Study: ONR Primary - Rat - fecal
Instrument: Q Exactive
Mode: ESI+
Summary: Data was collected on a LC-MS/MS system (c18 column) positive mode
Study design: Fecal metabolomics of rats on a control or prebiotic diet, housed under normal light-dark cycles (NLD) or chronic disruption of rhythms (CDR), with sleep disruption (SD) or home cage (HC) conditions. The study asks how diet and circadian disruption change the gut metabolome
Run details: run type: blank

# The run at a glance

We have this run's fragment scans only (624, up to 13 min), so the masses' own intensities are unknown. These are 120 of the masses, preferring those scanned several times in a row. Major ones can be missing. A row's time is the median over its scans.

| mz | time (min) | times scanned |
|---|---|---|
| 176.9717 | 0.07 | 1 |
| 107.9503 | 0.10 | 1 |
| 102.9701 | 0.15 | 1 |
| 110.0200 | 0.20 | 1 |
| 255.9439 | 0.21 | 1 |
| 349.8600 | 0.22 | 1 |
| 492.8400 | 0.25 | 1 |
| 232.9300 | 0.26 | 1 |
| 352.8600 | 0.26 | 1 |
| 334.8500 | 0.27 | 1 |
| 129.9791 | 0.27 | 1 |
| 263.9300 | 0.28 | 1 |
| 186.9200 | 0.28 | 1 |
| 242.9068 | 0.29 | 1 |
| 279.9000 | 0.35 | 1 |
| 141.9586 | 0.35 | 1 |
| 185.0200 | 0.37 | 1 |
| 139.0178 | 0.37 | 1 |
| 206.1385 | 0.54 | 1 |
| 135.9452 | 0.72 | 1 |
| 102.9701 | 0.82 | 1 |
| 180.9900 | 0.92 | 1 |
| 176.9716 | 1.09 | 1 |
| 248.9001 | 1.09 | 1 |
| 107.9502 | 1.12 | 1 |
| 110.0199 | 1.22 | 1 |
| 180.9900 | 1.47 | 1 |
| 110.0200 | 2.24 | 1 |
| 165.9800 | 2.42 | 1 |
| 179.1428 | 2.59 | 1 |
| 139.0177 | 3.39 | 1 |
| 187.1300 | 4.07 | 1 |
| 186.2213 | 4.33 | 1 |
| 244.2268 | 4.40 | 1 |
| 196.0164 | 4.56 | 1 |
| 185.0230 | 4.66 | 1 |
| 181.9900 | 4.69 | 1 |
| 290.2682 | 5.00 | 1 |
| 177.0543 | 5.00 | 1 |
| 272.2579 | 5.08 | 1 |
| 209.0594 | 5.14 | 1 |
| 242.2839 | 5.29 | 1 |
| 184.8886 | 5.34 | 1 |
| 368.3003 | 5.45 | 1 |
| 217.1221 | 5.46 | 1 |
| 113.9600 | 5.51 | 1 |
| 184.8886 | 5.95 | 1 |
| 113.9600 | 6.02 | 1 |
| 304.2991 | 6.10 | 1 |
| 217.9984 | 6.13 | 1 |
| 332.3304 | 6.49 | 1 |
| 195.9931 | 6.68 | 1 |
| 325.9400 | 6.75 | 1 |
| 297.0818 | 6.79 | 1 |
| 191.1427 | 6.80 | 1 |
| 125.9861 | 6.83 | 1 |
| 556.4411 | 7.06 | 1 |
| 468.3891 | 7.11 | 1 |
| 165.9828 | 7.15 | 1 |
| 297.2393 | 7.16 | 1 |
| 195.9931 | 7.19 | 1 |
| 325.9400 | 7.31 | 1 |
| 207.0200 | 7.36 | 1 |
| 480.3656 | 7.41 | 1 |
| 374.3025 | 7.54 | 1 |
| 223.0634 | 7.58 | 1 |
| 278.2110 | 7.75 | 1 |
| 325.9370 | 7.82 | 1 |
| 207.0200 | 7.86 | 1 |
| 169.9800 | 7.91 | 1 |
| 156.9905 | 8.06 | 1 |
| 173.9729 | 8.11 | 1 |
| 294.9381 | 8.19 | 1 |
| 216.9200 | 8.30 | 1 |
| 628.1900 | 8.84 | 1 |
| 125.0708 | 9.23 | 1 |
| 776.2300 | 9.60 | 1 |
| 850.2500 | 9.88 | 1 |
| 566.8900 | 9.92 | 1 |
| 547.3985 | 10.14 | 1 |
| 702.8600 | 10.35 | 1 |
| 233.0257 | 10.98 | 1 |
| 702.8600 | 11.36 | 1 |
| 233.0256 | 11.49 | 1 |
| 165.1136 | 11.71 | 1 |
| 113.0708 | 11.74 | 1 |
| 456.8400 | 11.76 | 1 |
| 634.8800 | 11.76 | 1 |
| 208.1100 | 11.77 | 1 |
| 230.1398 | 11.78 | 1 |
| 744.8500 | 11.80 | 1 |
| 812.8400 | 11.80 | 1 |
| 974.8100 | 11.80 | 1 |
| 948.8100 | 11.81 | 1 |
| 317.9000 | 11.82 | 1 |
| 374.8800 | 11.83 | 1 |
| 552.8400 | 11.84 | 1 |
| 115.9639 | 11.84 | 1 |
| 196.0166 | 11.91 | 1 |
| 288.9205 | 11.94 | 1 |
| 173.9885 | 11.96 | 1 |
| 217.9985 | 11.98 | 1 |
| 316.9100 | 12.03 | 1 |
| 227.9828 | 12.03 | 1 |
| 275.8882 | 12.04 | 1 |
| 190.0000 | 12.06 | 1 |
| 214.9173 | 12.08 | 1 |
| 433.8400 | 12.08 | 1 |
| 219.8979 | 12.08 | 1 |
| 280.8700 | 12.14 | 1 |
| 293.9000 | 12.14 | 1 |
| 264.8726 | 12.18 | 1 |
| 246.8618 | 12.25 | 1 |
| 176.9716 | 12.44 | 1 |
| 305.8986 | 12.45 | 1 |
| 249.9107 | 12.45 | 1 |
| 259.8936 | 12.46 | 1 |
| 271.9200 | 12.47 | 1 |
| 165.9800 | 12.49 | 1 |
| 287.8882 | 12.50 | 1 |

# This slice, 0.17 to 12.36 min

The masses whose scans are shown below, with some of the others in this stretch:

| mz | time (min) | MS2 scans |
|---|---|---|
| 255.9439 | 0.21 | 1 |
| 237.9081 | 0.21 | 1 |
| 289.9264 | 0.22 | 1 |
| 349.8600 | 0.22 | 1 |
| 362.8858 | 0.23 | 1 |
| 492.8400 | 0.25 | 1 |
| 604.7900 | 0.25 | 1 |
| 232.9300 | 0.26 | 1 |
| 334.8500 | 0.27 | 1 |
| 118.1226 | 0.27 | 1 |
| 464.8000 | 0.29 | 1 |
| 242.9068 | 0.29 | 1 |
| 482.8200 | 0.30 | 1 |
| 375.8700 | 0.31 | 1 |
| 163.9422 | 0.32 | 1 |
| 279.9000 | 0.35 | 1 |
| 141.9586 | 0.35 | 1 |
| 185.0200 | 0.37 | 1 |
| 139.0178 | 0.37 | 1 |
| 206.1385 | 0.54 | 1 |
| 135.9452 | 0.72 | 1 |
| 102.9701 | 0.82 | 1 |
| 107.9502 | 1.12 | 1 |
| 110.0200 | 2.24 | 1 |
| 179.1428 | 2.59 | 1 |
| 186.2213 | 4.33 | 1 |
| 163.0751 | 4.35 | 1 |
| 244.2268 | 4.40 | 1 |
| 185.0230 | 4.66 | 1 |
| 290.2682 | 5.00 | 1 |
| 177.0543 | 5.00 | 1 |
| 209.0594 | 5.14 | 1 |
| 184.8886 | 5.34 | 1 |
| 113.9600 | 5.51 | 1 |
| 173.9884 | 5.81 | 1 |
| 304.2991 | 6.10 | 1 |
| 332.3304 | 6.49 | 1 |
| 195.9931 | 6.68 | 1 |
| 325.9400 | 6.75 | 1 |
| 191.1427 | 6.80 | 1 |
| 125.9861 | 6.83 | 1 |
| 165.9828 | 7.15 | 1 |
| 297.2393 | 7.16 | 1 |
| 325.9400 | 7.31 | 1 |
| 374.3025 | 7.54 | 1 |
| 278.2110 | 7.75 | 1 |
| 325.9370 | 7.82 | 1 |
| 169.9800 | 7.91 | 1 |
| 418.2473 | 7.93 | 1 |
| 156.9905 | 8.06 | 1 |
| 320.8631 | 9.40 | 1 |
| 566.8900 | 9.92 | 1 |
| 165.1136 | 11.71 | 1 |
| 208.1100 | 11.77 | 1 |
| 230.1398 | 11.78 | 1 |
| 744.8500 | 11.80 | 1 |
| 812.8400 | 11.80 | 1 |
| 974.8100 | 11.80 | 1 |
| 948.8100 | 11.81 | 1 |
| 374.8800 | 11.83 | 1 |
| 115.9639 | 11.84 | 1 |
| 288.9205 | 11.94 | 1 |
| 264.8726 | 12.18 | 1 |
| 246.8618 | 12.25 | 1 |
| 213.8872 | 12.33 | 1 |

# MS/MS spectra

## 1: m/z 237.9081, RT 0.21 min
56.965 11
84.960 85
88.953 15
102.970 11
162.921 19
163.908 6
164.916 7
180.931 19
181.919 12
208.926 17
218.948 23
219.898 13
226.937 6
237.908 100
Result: Likely inorganic or metal-containing ion.

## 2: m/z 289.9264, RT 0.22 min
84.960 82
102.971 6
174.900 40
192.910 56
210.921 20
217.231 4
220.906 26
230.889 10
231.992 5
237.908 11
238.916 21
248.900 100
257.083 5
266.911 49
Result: Likely inorganic or metal-containing ion.

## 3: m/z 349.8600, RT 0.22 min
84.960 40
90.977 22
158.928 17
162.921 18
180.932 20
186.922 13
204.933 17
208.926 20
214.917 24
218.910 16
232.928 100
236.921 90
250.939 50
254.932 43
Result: Likely inorganic or metal-containing ion.

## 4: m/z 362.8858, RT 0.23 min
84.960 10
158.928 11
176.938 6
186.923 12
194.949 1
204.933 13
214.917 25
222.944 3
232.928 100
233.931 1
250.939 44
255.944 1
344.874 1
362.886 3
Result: Likely inorganic or metal-containing ion.

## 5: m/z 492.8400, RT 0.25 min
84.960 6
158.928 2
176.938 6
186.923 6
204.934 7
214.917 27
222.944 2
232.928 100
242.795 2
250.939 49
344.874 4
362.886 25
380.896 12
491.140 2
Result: Likely inorganic or metal-containing ion.

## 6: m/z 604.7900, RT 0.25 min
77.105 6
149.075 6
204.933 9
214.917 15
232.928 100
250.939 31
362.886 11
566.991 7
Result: Likely inorganic or metal-containing ion.

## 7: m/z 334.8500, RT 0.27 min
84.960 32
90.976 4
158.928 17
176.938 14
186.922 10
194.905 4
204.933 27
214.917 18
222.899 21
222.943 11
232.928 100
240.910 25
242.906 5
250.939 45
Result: Likely inorganic or metal-containing ion.

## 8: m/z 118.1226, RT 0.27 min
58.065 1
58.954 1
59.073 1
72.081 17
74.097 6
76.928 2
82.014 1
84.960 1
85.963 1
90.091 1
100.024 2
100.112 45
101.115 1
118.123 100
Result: [M+H]+ of C6H15NO, probably N,N-Diethylethanolamine, CCN(CC)CCO. Class: Organonitrogen compounds.
Annotated peaks:
  72.081 = C4H10N+ loss of C2H6O
  74.097 = C4H12N+ loss of C2H4O
  100.112 = C6H14N+ loss of H2O
  118.123 = precursor
Possible structures for C6H15NO [M+H]+ (probability):
  88% N,N-Diethylethanolamine, CCN(CC)CCO
  12% not listed

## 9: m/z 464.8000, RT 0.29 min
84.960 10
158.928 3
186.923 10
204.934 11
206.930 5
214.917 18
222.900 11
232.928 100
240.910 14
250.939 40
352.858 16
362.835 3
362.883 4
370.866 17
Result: Likely inorganic or metal-containing ion.

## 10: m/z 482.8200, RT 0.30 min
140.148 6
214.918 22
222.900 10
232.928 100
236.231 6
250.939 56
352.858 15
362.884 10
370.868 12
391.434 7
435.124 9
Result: Likely inorganic or metal-containing ion.

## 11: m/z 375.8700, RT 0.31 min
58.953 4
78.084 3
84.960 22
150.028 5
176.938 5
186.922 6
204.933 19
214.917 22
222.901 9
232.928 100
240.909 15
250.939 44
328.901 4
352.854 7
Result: Likely inorganic or metal-containing ion.

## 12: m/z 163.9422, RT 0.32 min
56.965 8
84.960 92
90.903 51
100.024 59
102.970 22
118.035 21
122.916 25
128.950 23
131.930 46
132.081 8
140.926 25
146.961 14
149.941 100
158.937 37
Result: Likely inorganic or metal-containing ion.

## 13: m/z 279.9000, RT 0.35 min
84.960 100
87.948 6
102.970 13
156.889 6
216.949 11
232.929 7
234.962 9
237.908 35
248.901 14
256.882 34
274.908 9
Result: Likely inorganic or metal-containing ion.

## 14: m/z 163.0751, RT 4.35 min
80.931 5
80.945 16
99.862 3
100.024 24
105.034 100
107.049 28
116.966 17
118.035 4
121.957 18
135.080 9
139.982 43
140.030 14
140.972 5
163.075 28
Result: Composition C10H11O2+; not identified further. A better scan would help confirm this.

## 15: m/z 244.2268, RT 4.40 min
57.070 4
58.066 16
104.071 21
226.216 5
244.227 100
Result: C14H30NO2+; most likely C14H29NO2 as [M+H]+. No structure assigned. Class: Carboxylic acids and derivatives.
Annotated peaks:
  57.070 = C4H9+ loss of C10H21NO2
  58.066 = C3H8N+ loss of C11H22O2
  104.071 = C4H10NO2+ loss of C10H20
  226.216 = C14H28NO+ loss of H2O
  244.227 = precursor
Possible structures for C14H29NO2 [M+H]+ (probability):
  17% carboxymethyl-decyl-dimethylazanium, CCCCCCCCCC[N+](C)(C)CC(=O)[O-]
  3% CCCCCCCCC(C)NC(CC)C(=O)O (in silico)
  80% not listed

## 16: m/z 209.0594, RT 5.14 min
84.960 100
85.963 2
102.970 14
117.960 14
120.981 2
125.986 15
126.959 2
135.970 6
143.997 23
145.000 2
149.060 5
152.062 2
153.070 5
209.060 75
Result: Reads as calcium adduct ion (CaC8H13N2O2+).

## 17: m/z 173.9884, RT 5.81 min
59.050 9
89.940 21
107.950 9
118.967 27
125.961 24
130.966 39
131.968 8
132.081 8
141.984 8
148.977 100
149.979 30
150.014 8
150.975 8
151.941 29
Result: Likely inorganic or metal-containing ion.

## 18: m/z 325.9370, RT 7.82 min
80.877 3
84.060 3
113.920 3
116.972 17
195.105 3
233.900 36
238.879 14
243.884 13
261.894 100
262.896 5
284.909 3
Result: Likely inorganic or metal-containing ion.

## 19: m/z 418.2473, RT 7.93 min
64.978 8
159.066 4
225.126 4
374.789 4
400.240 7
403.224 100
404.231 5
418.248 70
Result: Ion formula probably C26H32N3O2+.
Annotated peaks:
  225.126 = C16H17O+ loss of C10H15N3O
  400.240 = C26H30N3O+ loss of H2O
  403.224 = C25H29N3O2+•
  418.248 = precursor
Possible structures for C26H31N3O2 [M+H]+ (probability):
  10% CN(C)c1ccc(C(c2ccc(N(C)C)cc2)c2ccc(N(C)C)cc2C(=O)O)cc1
  90% not listed

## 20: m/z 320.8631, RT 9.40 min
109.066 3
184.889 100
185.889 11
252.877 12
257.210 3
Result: Likely inorganic or metal-containing ion.

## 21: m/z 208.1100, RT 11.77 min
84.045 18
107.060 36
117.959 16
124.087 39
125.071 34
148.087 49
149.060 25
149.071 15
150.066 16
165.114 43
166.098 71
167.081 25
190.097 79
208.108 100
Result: Ion formula probably C10H14N3O2+.
Annotated peaks:
  84.045 = C4H6NO+ loss of C6H8N2O
  107.060 = C6H7N2+ loss of C4H7NO2
  124.087 = C6H10N3+ loss of C4H4O2
  125.071 = C6H9N2O+ loss of C4H5NO
  148.087 = C8H10N3+ loss of C2H4O2
  149.060 = C9H9O2+ loss of CH5N3
  149.071 = C8H9N2O+ loss of C2H5NO
  150.066 = C7H8N3O+ loss of C3H6O
  166.098 = C8H12N3O+ loss of C2H2O
  167.081 = C8H11N2O2+ loss of C2H3N
  190.097 = C10H12N3O+ loss of H2O
  208.108 = precursor

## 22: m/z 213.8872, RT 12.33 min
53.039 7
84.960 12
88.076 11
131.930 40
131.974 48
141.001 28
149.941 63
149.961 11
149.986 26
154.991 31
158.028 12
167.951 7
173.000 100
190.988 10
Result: Likely inorganic or metal-containing ion.

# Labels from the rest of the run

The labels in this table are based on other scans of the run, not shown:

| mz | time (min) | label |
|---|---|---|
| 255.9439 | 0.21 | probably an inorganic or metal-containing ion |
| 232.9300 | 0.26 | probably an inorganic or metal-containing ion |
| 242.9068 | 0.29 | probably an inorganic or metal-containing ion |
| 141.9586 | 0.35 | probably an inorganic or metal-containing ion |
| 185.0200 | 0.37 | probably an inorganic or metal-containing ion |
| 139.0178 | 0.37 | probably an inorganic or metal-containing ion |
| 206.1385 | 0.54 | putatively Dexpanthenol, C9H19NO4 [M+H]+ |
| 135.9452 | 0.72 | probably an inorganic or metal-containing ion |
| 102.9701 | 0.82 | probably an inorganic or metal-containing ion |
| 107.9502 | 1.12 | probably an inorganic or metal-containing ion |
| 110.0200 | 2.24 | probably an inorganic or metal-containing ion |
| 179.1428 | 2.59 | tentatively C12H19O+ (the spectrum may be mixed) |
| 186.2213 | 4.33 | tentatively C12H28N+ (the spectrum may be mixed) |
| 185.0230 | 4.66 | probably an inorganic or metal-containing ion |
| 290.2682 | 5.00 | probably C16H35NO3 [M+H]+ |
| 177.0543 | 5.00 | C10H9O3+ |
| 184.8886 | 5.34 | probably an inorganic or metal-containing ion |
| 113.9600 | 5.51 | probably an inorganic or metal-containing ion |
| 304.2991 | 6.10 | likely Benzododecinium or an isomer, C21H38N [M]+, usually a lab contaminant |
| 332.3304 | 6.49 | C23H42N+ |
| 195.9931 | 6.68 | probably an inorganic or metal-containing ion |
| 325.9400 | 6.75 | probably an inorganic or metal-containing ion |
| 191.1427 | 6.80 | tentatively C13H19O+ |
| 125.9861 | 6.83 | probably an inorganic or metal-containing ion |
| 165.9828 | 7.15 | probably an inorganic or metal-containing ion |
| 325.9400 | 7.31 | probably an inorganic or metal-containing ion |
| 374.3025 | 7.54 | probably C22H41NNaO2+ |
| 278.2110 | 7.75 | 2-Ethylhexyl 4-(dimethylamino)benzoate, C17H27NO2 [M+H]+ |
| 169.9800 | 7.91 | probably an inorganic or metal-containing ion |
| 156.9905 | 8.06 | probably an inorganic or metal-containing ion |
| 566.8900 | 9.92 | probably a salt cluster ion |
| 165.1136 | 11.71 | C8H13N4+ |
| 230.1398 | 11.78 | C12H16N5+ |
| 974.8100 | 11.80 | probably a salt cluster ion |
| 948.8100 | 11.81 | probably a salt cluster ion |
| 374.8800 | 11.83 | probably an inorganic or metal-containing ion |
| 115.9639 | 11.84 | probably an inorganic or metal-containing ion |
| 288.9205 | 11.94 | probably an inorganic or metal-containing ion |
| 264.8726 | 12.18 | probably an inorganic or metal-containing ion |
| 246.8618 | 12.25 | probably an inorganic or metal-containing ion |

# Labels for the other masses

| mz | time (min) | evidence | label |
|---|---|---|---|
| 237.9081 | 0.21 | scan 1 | probably an inorganic or metal-containing ion |
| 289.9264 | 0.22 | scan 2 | probably an inorganic or metal-containing ion |
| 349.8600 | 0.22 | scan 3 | probably an inorganic or metal-containing ion |
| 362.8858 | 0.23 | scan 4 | probably an inorganic or metal-containing ion |
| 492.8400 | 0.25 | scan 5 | probably an inorganic or metal-containing ion |
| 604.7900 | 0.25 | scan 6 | probably an inorganic or metal-containing ion |
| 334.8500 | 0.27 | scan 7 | probably an inorganic or metal-containing ion |
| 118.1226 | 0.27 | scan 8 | likely N,N-Diethylethanolamine, C6H15NO [M+H]+, usually a lab contaminant |
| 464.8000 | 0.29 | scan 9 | probably an inorganic or metal-containing ion |
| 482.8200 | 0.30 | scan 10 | probably an inorganic or metal-containing ion |
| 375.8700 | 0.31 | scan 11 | probably an inorganic or metal-containing ion |
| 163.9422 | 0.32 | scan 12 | probably an inorganic or metal-containing ion |
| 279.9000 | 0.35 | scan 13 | probably an inorganic or metal-containing ion |
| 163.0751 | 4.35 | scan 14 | probably C10H11O2+ |
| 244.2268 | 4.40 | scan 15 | probably C14H29NO2 [M+H]+ |
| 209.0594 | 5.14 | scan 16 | probably a calcium adduct ion |
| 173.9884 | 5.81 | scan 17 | probably an inorganic or metal-containing ion |
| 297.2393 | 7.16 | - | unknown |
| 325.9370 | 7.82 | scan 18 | probably an inorganic or metal-containing ion |
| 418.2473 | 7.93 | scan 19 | tentatively C26H32N3O2+ |
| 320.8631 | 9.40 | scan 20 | probably an inorganic or metal-containing ion |
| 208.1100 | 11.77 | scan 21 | tentatively C10H14N3O2+ |
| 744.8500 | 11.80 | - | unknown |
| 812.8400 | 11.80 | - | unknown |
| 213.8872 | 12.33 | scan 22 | probably an inorganic or metal-containing ion |